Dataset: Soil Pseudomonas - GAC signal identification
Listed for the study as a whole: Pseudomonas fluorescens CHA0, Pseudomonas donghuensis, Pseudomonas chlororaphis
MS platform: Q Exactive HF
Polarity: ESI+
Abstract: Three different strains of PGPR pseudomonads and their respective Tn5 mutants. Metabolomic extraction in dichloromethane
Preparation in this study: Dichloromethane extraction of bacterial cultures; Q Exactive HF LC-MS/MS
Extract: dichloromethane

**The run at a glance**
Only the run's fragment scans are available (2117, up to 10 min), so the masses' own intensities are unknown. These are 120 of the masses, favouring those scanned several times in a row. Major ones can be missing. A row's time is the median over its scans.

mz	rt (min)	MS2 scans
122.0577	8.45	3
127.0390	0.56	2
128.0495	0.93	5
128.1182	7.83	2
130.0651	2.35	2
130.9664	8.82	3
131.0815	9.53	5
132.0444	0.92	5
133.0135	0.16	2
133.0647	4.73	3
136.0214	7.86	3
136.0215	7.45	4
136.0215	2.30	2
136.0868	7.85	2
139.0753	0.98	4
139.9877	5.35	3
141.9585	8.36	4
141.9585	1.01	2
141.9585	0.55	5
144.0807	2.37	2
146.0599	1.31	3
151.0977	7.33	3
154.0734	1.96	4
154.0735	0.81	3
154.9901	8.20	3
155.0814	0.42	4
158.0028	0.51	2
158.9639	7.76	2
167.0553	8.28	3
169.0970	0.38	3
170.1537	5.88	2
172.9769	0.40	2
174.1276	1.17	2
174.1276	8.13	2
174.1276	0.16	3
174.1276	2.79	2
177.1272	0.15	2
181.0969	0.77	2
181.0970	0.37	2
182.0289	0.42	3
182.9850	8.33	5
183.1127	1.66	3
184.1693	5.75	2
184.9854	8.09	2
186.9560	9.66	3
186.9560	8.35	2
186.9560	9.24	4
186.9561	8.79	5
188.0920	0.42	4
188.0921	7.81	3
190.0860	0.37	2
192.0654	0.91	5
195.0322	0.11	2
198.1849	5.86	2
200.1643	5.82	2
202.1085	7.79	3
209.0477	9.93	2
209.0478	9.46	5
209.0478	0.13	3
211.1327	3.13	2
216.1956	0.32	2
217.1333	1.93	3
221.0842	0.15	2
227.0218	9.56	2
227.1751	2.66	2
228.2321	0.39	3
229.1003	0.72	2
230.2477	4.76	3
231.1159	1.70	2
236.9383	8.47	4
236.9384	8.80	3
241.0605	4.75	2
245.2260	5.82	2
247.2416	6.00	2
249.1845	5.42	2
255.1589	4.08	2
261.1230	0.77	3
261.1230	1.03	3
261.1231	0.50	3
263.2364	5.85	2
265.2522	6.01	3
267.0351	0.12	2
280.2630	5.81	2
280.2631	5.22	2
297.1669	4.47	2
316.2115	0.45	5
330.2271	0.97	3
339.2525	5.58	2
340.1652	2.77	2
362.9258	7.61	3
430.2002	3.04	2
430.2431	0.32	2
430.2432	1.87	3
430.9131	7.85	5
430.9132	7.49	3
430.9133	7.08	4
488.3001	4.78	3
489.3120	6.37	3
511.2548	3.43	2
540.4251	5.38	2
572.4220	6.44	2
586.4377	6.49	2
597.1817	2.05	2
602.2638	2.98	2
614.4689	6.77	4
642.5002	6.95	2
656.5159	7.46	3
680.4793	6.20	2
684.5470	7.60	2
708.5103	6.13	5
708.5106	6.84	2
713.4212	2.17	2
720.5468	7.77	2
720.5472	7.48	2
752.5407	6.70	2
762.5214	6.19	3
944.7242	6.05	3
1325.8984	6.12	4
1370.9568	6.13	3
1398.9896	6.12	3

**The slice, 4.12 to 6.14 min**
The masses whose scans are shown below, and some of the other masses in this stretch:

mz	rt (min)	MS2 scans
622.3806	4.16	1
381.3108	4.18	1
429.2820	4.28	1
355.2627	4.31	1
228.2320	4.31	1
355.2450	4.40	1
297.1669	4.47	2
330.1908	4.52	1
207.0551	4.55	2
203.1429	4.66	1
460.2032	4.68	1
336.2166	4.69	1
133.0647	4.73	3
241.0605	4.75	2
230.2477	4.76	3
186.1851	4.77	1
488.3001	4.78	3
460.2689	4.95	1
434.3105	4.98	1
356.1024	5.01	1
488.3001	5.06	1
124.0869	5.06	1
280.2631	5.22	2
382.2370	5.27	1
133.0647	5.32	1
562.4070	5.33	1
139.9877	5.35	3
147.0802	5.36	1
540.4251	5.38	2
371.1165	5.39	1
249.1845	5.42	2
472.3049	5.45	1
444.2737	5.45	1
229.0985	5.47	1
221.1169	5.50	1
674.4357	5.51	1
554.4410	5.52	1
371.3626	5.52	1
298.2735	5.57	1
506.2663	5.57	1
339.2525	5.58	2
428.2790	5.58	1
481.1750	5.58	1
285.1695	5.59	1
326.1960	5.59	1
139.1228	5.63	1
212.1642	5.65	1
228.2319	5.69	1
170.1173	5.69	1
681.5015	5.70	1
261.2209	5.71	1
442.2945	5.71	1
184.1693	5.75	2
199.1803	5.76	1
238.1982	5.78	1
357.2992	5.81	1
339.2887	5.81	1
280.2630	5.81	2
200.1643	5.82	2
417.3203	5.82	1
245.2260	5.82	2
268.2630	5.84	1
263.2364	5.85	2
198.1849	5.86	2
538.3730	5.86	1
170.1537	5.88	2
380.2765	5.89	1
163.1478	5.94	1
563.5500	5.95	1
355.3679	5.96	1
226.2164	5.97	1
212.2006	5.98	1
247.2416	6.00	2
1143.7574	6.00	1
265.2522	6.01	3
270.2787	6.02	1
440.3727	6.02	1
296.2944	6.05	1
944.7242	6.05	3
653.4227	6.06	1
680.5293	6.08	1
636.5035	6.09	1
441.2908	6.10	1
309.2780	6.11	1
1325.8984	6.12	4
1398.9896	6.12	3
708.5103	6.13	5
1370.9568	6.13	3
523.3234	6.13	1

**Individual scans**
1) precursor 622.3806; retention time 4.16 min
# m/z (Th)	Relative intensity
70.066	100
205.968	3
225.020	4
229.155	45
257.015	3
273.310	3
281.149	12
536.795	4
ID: Likely formula C31H51N5O8 ([M+H]+, ion C31H52N5O8+). Another ion of the same compound would help confirm this. Confidence 0.84.
Assigned peaks: 70.066 C4H8N+; 229.155 C11H21N2O3+; 281.149 C12H19N5O3+•

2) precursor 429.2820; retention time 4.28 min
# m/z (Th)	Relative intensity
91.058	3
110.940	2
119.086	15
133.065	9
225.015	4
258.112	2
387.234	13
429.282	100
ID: Fragments with one fitting formula: 133.065 C9H9O+, 119.086 C9H11+.

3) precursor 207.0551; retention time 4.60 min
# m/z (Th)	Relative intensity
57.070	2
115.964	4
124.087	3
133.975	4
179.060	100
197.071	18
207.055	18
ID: Tentatively phenazine-1-carboxylic acid, O=C(O)c1cccc2nc3ccccc3nc12 (C13H8N2O2, [M+H-H2O]+). Another ion of the same compound would help confirm this. Confidence 0.53.
Assigned peaks: 179.060 C12H7N2+ loss of CO; 207.055 precursor

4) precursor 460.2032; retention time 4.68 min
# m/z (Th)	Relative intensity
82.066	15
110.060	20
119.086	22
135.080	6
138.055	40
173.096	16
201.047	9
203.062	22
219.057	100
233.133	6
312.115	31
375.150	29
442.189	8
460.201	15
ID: Fragments with one fitting formula: 138.055 C7H8NO2+, 135.080 C9H11O+, 119.086 C9H11+, 110.060 C6H8NO+, 82.066 C5H8N+. Formula candidates: C28H31NO3P+ 0.23.

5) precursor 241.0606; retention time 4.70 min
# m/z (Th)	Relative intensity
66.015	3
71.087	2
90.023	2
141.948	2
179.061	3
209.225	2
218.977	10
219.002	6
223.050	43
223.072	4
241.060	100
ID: Ion formula probably C13H9N2O3+. A better scan would help confirm this. Confidence 0.69.
Assigned peaks: 179.061 C12H7N2+ loss of CH2O3; 223.050 C13H7N2O2+ loss of H2O; 241.060 precursor
Structure candidates for C13H8N2O3 [M+H]+, most likely first: 2-Hydroxyphenanzine-1-Carboxylic acid, O=C(O)c1c(O)ccc2nc3ccccc3nc12 11%; 6-hydroxyphenazine-1-carboxylic acid, O=C(O)c1cccc2nc3c(O)cccc3nc12 8%; [1,3]oxazolo[5,4-b]pyridin-2-yl benzoate, O=C(Oc1nc2cccnc2o1)c1ccccc1 4%; 4-hydroxyphenazine-1-carboxylic acid, O=C(O)c1ccc(O)c2nc3ccccc3nc12 3%; none of these 74%

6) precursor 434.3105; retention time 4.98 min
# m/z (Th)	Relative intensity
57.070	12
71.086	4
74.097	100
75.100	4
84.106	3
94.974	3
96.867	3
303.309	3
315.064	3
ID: Likely formula C22H43NO7 ([M+H]+, ion C22H44NO7+). Confidence 0.81.
Assigned peaks: 57.070 C4H9+; 71.086 C5H11+; 74.097 C4H12N+
Structure candidates for C22H40O7 [M+NH4]+, most likely first: Agaric Acid, CCCCCCCCCCCCCCCCC(C(=O)O)C(O)(CC(=O)O)C(=O)O 13%; none of these 87%

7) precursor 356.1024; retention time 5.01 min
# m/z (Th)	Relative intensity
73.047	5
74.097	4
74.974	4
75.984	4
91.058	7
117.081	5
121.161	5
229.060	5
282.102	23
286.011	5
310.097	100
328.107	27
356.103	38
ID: Likely Pityriacitrin B, O=C(O)c1cc2c([nH]c3ccccc32)c(C(=O)c2c[nH]c3ccccc23)n1 (C21H13N3O3, [M+H]+). Confidence 0.72.
Assigned peaks: 282.102 C19H12N3+ loss of C2H2O3; 310.097 C20H12N3O+ loss of CH2O2; 356.103 precursor
Structure candidates for C21H13N3O3 [M+H]+, most likely first: Pityriacitrin B, O=C(O)c1cc2c([nH]c3ccccc32)c(C(=O)c2c[nH]c3ccccc23)n1 72%; none of these 28%

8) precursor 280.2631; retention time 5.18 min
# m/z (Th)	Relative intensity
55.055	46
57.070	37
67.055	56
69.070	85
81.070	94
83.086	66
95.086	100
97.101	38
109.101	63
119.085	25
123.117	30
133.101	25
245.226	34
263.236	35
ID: A weak lead: FA 18:2 amide, C18H33NO, [M+H]+. Confidence 0.66.
Assigned peaks: 55.055 C4H7+; 57.070 C4H9+; 67.055 C5H7+; 69.070 C5H9+; 81.070 C6H9+ loss of C12H25NO; 83.086 C6H11+ loss of C12H23NO; 95.086 C7H11+ loss of C11H23NO; 97.101 C7H13+ loss of C11H21NO; 109.101 C8H13+ loss of C10H21NO; 119.085 C9H11+; 123.117 C9H15+ loss of C9H19NO; 133.101 C10H13+; 245.226 C18H29+ loss of H2O + NH3

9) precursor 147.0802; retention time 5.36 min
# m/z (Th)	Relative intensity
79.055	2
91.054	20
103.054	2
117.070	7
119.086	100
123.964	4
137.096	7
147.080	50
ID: Tentatively 2,4,6-trimethylbenzoic acid, Cc1cc(C)c(C(=O)O)c(C)c1 (C10H12O2, [M+H-H2O]+). Confidence 0.51.
Assigned peaks: 91.054 C7H7+ loss of C3H4O; 117.070 C9H9+ loss of CH2O; 119.086 C9H11+ loss of CO; 147.080 precursor
Structure candidates for C10H12O2 [M+H-H2O]+, most likely first: 2,4,6-trimethylbenzoic acid, Cc1cc(C)c(C(=O)O)c(C)c1 51%; none of these 49%

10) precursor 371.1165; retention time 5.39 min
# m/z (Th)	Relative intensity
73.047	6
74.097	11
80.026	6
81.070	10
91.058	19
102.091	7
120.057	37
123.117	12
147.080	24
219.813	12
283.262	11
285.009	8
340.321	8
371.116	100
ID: Fragments with one fitting formula: 147.080 C10H11O+, 123.117 C9H15+, 102.091 C5H12NO+, 81.070 C6H9+, 74.097 C4H12N+. Formula candidates: C18H19N4O3S+ 0.18.

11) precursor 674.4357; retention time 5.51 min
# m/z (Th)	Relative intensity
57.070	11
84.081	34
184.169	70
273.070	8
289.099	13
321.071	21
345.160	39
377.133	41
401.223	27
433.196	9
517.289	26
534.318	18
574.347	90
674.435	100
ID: Fragments with one fitting formula: 84.081 C5H10N+. Commonly read as 84.081 (lysine or pipecolate immonium), though other structures fit.

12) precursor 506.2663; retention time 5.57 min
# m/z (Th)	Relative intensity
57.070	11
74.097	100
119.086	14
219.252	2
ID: Formula candidates: C27H41NO6P+ 0.53. Top candidate: [M+H]+ of C27H40NO6P. Under C27H41NO6P+: fragments: 119.086 C9H11+, 74.097 C4H12N+, 57.070 C4H9+.

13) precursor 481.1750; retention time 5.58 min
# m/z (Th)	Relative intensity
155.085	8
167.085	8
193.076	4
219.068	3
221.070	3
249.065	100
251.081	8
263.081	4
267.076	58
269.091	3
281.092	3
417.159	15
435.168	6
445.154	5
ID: Likely formula C29H24N2O5 ([M+H]+, ion C29H25N2O5+). Confidence 0.86.
Assigned peaks: 155.085 C12H11+; 167.085 C13H11+; 193.076 C13H9N2+; 249.065 C15H9N2O2+; 251.081 C15H11N2O2+; 263.081 C16H11N2O2+; 267.076 C15H11N2O3+; 417.159 C28H21N2O2+ loss of CH2O2 + H2O; 445.154 C29H21N2O3+ loss of 2 H2O

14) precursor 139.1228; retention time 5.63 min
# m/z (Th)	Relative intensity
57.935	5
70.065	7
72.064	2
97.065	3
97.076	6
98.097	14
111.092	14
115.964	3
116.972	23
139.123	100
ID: Ion formula probably C8H15N2+. Confidence 0.60.
Assigned peaks: 70.065 C4H8N+ loss of C4H7N; 97.076 C5H9N2+ loss of C3H6; 98.097 C6H12N+ loss of C2H3N; 111.092 C6H11N2+ loss of C2H4; 139.123 precursor

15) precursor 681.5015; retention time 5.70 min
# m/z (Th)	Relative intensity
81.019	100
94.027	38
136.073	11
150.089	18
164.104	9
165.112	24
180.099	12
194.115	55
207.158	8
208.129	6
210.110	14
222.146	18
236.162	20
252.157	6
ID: Likely formula C18H35NO4 ([2M+Na]+, ion C36H70N2NaO8+). Another ion of the same compound would help confirm this. Confidence 0.72.
Assigned peaks: 94.027 C3H5NNaO+; 136.073 C6H11NNaO+; 150.089 C7H13NNaO+; 164.104 C8H15NNaO+; 165.112 C7H17O4+; 180.099 C8H15NNaO2+; 194.115 C9H17NNaO2+; 207.158 C10H23O4+; 210.110 C9H17NNaO3+; 222.146 C11H21NNaO2+; 236.162 C12H23NNaO2+; 252.157 C12H23NNaO3+

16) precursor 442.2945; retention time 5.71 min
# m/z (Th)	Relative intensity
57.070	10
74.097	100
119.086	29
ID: Formula candidates: C27H40NO4+ 0.86. Top candidate: [M+H]+ of C27H39NO4. Under C27H40NO4+: peaks explained: 119.086 C9H11+, 74.097 C4H12N+, 57.070 C4H9+.

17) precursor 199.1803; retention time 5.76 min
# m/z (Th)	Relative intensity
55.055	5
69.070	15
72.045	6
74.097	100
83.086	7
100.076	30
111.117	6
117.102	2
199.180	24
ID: Likely formula C11H22N2O ([M+H]+, ion C11H23N2O+). Confidence 0.96.
Assigned peaks: 55.055 C4H7+ loss of C7H16N2O; 69.070 C5H9+ loss of C6H14N2O; 72.045 C3H6NO+ loss of C8H17N; 74.097 C4H12N+ loss of C7H11NO; 83.086 C6H11+ loss of C5H12N2O; 100.076 C5H10NO+ loss of C6H13N; 111.117 C8H15+ loss of C3H8N2O; 199.180 precursor
Structure candidates for C11H22N2O [M+H]+, most likely first: 3-cyclohexyl-1,1-diethylurea, CCN(CC)C(=O)NC1CCCCC1 20%; none of these 80%

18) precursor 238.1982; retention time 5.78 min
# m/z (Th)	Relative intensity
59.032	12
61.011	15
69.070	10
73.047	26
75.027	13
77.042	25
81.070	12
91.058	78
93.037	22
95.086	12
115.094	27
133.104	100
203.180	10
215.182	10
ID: No confident match or formula.

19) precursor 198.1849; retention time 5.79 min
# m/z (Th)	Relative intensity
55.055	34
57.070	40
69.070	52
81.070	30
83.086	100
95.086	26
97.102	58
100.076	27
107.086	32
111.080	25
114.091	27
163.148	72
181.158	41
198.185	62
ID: Ion formula C12H24NO+; adduct and structure open. Confidence 1.00.
Assigned peaks: 55.055 C4H7+ loss of C8H17NO; 57.070 C4H9+ loss of C8H15NO; 69.070 C5H9+ loss of C7H15NO; 81.070 C6H9+ loss of C6H15NO; 83.086 C6H11+ loss of C6H13NO; 95.086 C7H11+ loss of C5H13NO; 97.102 C7H13+ loss of C5H11NO; 100.076 C5H10NO+ loss of C7H14; 107.086 C8H11+; 111.080 C7H11O+ loss of C5H13N; 114.091 C6H12NO+ loss of C6H12; 163.148 C12H19+ loss of H2O + NH3; 181.158 C12H21O+ loss of NH3; 198.185 precursor
Structure candidates for C12H25NO2 [M+H-H2O]+, most likely first: 3-hydroxydodecanamide, CCCCCCCCCC(O)CC(N)=O 7%; CCCCCCC(O)CCCCC(N)=O (in silico) 3%; none of these 90%

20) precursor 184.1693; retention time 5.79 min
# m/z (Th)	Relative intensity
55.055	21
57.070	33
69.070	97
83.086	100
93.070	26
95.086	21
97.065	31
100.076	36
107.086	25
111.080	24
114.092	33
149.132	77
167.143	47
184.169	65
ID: Ion formula C11H22NO+; adduct and structure open. Confidence 0.99.
Assigned peaks: 55.055 C4H7+ loss of C7H15NO; 57.070 C4H9+ loss of C7H13NO; 69.070 C5H9+ loss of C6H13NO; 83.086 C6H11+ loss of C5H11NO; 93.070 C7H9+; 95.086 C7H11+ loss of C4H11NO; 97.065 C6H9O+ loss of C5H13N; 100.076 C5H10NO+ loss of C6H12; 107.086 C8H11+; 111.080 C7H11O+ loss of C4H11N; 114.092 C6H12NO+ loss of C5H10; 149.132 C11H17+ loss of H2O + NH3; 167.143 C11H19O+ loss of NH3; 184.169 precursor
Structure candidates for C11H23NO2 [M+H-H2O]+, most likely first: 3-hydroxyundecanamide, CCCCCCCCC(O)CC(N)=O 23%; none of these 77%

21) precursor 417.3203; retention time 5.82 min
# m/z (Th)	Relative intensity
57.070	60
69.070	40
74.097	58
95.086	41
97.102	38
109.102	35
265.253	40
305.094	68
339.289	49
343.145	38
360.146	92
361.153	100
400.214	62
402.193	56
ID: Ion formula C23H45O6+; adduct and structure open. Another ion of the same compound would help confirm this.

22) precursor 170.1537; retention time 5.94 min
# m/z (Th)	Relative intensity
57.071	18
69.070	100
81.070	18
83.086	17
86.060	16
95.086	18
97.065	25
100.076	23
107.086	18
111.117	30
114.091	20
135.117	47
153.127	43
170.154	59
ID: Ion formula C10H20NO+; adduct and structure open. Confidence 1.00.
Assigned peaks: 57.071 C4H9+ loss of C6H11NO; 69.070 C5H9+ loss of C5H11NO; 81.070 C6H9+ loss of C4H11NO; 83.086 C6H11+ loss of C4H9NO; 86.060 C4H8NO+ loss of C6H12; 95.086 C7H11+ loss of C3H9NO; 97.065 C6H9O+ loss of C4H11N; 100.076 C5H10NO+ loss of C5H10; 107.086 C8H11+; 111.117 C8H15+ loss of C2H5NO; 114.091 C6H12NO+ loss of C4H8; 135.117 C10H15+ loss of H2O + NH3; 153.127 C10H17O+ loss of NH3; 170.154 precursor

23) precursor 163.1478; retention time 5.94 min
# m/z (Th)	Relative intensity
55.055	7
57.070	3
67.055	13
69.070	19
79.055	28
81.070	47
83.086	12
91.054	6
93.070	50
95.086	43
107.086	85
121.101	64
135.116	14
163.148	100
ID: Ion formula C12H19+; adduct and structure open. Confidence 0.99.
Assigned peaks: 55.055 C4H7+ loss of C8H12; 67.055 C5H7+ loss of C7H12; 69.070 C5H9+ loss of C7H10; 79.055 C6H7+ loss of C6H12; 81.070 C6H9+ loss of C6H10; 83.086 C6H11+ loss of C6H8; 91.054 C7H7+ loss of C5H12; 93.070 C7H9+ loss of C5H10; 95.086 C7H11+ loss of C5H8; 107.086 C8H11+ loss of C4H8; 121.101 C9H13+ loss of C3H6; 135.116 C10H15+ loss of C2H4; 163.148 precursor

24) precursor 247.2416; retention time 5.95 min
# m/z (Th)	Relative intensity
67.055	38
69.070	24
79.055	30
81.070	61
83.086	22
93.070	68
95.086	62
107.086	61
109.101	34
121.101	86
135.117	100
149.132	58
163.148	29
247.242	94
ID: Ion formula C18H31+; adduct and structure open. Confidence 1.00.
Assigned peaks: 67.055 C5H7+ loss of C13H24; 69.070 C5H9+ loss of C13H22; 79.055 C6H7+ loss of C12H24; 81.070 C6H9+ loss of C12H22; 83.086 C6H11+ loss of C12H20; 93.070 C7H9+ loss of C11H22; 95.086 C7H11+ loss of C11H20; 107.086 C8H11+ loss of C10H20; 109.101 C8H13+ loss of C10H18; 121.101 C9H13+ loss of C9H18; 135.117 C10H15+ loss of C8H16; 149.132 C11H17+ loss of C7H14; 163.148 C12H19+ loss of C6H12; 247.242 precursor

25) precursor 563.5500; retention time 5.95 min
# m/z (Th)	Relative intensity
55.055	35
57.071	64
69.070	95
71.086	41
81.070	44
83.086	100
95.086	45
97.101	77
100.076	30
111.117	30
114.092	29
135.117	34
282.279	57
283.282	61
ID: Ion formula C36H71N2O2+; adduct and structure open. Confidence 1.00. Likely class: Fatty Acyls.
Assigned peaks: 55.055 C4H7+; 57.071 C4H9+; 69.070 C5H9+; 71.086 C5H11+; 81.070 C6H9+; 83.086 C6H11+; 95.086 C7H11+; 97.101 C7H13+; 100.076 C5H10NO+; 111.117 C8H15+; 114.092 C6H12NO+; 135.117 C10H15+; 282.279 C18H36NO+

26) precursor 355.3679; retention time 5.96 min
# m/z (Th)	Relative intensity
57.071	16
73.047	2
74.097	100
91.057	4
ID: Ion formula C22H47N2O+; adduct and structure open. Another ion of the same compound would help confirm this. Confidence 0.92.
Assigned peaks: 57.071 C4H9+; 74.097 C4H12N+

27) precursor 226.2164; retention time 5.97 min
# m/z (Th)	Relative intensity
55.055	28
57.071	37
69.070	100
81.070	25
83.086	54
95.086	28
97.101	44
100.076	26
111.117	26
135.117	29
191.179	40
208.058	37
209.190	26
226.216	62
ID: Ion formula C14H28NO+; adduct and structure open. Confidence 1.00.
Assigned peaks: 55.055 C4H7+ loss of C10H21NO; 57.071 C4H9+ loss of C10H19NO; 69.070 C5H9+ loss of C9H19NO; 81.070 C6H9+ loss of C8H19NO; 83.086 C6H11+ loss of C8H17NO; 95.086 C7H11+ loss of C7H17NO; 97.101 C7H13+ loss of C7H15NO; 100.076 C5H10NO+ loss of C9H18; 111.117 C8H15+ loss of C6H13NO; 191.179 C14H23+ loss of H2O + NH3; 209.190 C14H25O+ loss of NH3; 226.216 precursor

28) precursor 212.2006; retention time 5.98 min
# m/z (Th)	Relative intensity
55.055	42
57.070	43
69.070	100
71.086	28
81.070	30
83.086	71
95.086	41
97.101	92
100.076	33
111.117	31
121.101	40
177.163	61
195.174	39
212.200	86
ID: Ion formula C13H26NO+; adduct and structure open. Confidence 1.00.
Assigned peaks: 55.055 C4H7+ loss of C9H19NO; 57.070 C4H9+ loss of C9H17NO; 69.070 C5H9+ loss of C8H17NO; 71.086 C5H11+ loss of C8H15NO; 81.070 C6H9+ loss of C7H17NO; 83.086 C6H11+ loss of C7H15NO; 95.086 C7H11+ loss of C6H15NO; 97.101 C7H13+ loss of C6H13NO; 100.076 C5H10NO+ loss of C8H16; 111.117 C8H15+ loss of C5H11NO; 177.163 C13H21+ loss of H2O + NH3; 195.174 C13H23O+ loss of NH3; 212.200 precursor

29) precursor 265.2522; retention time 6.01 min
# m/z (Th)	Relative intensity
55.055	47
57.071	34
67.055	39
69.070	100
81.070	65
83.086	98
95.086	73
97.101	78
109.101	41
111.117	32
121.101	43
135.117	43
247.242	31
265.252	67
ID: Ion formula C18H33O+; adduct and structure open. Confidence 1.00.
Assigned peaks: 55.055 C4H7+; 57.071 C4H9+; 67.055 C5H7+ loss of C13H26O; 69.070 C5H9+ loss of C13H24O; 81.070 C6H9+ loss of C12H24O; 83.086 C6H11+ loss of C12H22O; 95.086 C7H11+ loss of C11H22O; 97.101 C7H13+ loss of C11H20O; 109.101 C8H13+ loss of C10H20O; 111.117 C8H15+ loss of C10H18O; 121.101 C9H13+ loss of C9H20O; 135.117 C10H15+ loss of C8H18O; 247.242 C18H31+ loss of H2O; 265.252 precursor

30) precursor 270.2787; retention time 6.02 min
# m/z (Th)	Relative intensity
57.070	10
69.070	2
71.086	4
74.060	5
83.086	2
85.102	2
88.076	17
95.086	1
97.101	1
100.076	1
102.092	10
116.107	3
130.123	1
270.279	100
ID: Ion formula C17H36NO+; adduct and structure open. Confidence 1.00.
Assigned peaks: 57.070 C4H9+; 69.070 C5H9+; 71.086 C5H11+ loss of C12H25NO; 74.060 C3H8NO+ loss of C14H28; 83.086 C6H11+ loss of C11H25NO; 85.102 C6H13+ loss of C11H23NO; 88.076 C4H10NO+ loss of C13H26; 95.086 C7H11+; 97.101 C7H13+ loss of C10H23NO; 100.076 C5H10NO+ loss of C12H26; 102.092 C5H12NO+ loss of C12H24; 116.107 C6H14NO+ loss of C11H22; 130.123 C7H16NO+ loss of C10H20; 270.279 precursor

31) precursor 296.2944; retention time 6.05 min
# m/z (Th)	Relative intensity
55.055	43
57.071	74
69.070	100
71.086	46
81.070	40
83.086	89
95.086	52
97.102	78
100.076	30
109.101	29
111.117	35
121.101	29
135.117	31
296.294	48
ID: Ion formula C19H38NO+; adduct and structure open. Confidence 1.00.
Assigned peaks: 55.055 C4H7+; 57.071 C4H9+; 69.070 C5H9+; 71.086 C5H11+; 81.070 C6H9+; 83.086 C6H11+; 95.086 C7H11+; 97.102 C7H13+ loss of C12H25NO; 100.076 C5H10NO+ loss of C14H28; 109.101 C8H13+ loss of C11H25NO; 111.117 C8H15+ loss of C11H23NO; 121.101 C9H13+; 135.117 C10H15+; 296.294 precursor

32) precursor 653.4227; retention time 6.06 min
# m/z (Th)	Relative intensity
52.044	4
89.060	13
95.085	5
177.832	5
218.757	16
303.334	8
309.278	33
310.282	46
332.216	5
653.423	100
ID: Fragments with one fitting formula: 95.085 C7H11+, 89.060 C4H9O2+. Commonly read as 89.060 (polyethylene glycol unit), though other structures fit.

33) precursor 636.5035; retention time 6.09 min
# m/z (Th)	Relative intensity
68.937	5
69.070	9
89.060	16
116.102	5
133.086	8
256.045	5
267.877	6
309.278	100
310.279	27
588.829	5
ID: Likely formula C34H66O9 ([M+NH4]+, ion C34H70NO9+). Confidence 0.94.
Assigned peaks: 69.070 C5H9+; 309.278 C20H37O2+
Structure candidates for C34H66O9 [M+NH4]+, most likely first: CCCCCCCCC=CCCCCCCCC(=O)OCCOCCOCCOCCOCCOCCOCCOCC (in silico) 20%; none of these 80%

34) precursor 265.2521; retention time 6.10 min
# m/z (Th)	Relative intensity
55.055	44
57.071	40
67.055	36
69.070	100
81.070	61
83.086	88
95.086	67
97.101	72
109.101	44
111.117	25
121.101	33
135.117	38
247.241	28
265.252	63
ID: Likely formula C18H34O2 ([M+H-H2O]+, ion C18H33O+). Confidence 0.93. Likely class: Fatty Acyls.
Assigned peaks: 55.055 C4H7+; 57.071 C4H9+; 67.055 C5H7+ loss of C13H26O; 69.070 C5H9+ loss of C13H24O; 81.070 C6H9+ loss of C12H24O; 83.086 C6H11+ loss of C12H22O; 95.086 C7H11+ loss of C11H22O; 97.101 C7H13+ loss of C11H20O; 109.101 C8H13+ loss of C10H20O; 111.117 C8H15+ loss of C10H18O; 121.101 C9H13+ loss of C9H20O; 135.117 C10H15+ loss of C8H18O; 247.241 C18H31+ loss of H2O; 265.252 precursor

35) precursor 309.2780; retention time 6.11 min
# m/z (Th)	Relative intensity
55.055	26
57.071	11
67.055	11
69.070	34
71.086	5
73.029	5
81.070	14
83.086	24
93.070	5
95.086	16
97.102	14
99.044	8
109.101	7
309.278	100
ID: Ion formula C20H37O2+; adduct and structure open. Confidence 1.00.
Assigned peaks: 55.055 C4H7+; 57.071 C4H9+; 67.055 C5H7+; 69.070 C5H9+; 71.086 C5H11+; 73.029 C3H5O2+; 81.070 C6H9+; 83.086 C6H11+; 93.070 C7H9+; 95.086 C7H11+; 97.102 C7H13+; 99.044 C5H7O2+; 109.101 C8H13+; 309.278 precursor

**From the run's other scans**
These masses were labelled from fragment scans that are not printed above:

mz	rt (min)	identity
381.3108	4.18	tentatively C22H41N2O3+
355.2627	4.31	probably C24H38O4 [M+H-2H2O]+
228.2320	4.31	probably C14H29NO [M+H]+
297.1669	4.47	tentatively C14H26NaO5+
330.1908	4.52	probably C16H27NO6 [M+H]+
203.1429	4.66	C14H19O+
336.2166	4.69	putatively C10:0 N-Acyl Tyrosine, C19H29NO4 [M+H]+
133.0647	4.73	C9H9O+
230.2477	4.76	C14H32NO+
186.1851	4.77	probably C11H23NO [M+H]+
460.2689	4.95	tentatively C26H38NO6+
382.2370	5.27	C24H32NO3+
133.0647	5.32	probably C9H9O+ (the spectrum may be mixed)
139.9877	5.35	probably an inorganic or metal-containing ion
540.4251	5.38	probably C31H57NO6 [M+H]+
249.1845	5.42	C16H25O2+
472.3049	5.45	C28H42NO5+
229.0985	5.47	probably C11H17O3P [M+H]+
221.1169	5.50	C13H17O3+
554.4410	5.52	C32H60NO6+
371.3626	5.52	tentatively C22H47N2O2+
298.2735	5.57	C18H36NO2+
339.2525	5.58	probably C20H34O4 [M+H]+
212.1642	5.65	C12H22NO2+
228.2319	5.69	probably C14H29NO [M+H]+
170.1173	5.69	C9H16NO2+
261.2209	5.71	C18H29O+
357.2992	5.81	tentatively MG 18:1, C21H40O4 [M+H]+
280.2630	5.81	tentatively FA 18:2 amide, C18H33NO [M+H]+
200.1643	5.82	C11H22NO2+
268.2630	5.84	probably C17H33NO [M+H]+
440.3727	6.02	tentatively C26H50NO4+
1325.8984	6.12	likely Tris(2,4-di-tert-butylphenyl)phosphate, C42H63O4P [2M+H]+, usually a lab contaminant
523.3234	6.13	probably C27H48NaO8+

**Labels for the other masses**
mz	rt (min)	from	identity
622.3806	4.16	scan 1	probably C31H51N5O8 [M+H]+
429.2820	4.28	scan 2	unknown
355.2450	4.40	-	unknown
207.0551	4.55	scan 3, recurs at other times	tentatively phenazine-1-carboxylic acid, C13H8N2O2 [M+H-H2O]+ (perhaps background, or a peak's tail)
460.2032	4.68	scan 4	unknown
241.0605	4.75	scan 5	tentatively C13H9N2O3+
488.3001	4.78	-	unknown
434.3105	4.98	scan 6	probably C22H43NO7 [M+H]+
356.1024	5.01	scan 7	likely Pityriacitrin B, C21H13N3O3 [M+H]+
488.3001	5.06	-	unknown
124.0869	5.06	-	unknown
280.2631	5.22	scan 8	tentatively FA 18:2 amide, C18H33NO [M+H]+
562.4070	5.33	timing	probably [M+Na]+ of the molecule that gives 540.4251 (C31H57NO6)
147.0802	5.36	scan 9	tentatively 2,4,6-trimethylbenzoic acid, C10H12O2 [M+H-H2O]+
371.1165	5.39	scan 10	unknown
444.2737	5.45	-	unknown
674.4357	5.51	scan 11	unknown
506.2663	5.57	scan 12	unknown
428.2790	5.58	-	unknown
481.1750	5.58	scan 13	probably C29H24N2O5 [M+H]+
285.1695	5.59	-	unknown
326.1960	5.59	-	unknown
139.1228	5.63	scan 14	tentatively C8H15N2+
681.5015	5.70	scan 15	probably C18H35NO4 [2M+Na]+
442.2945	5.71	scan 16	unknown
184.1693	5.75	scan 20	C11H22NO+
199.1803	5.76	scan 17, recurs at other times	probably C11H22N2O [M+H]+ (perhaps background, or a peak's tail)
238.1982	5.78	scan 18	unknown
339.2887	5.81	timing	probably [M+H-H2O]+ of the molecule that gives 357.2992 (tentatively MG 18:1)
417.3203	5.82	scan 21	probably C23H45O6+
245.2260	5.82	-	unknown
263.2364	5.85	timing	probably [M+H-NH3]+ of the molecule that gives 280.2630 (tentatively FA 18:2 amide)
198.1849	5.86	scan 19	C12H24NO+
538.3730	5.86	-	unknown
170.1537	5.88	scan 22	C10H20NO+
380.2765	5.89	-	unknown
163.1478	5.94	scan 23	C12H19+
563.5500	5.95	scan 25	C36H71N2O2+
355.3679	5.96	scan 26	probably C22H47N2O+
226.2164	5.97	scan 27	C14H28NO+
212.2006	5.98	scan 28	C13H26NO+
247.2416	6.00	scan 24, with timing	probably [M+H-2H2O]+ of the molecule that gives 265.2522 (C18H34O2)
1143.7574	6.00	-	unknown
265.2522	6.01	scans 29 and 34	probably C18H34O2 [M+H-H2O]+
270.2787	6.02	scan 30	C17H36NO+
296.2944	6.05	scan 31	C19H38NO+
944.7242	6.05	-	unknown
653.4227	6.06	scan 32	unknown
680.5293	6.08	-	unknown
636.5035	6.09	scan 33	probably C34H66O9 [M+NH4]+
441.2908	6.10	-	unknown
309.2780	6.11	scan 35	C20H37O2+
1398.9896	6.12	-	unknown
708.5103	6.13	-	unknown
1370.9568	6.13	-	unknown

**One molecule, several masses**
- At 5.38 min, 2 masses probably come from one molecule, C31H57NO6: 540.4251 [M+H]+ and 562.4070 [M+Na]+.
- At 5.81 min, 2 masses probably come from one molecule, tentatively MG 18:1 (C21H40O4): 357.2992 [M+H]+ and 339.2887 [M+H-H2O]+.
- At 5.81 min, 2 masses probably come from one molecule, tentatively FA 18:2 amide (C18H33NO): 280.2630 [M+H]+ and 263.2364 [M+H-NH3]+.
- At 6.01 min, 2 masses probably come from one molecule, C18H34O2: 265.2522 [M+H-H2O]+ and 247.2416 [M+H-2H2O]+.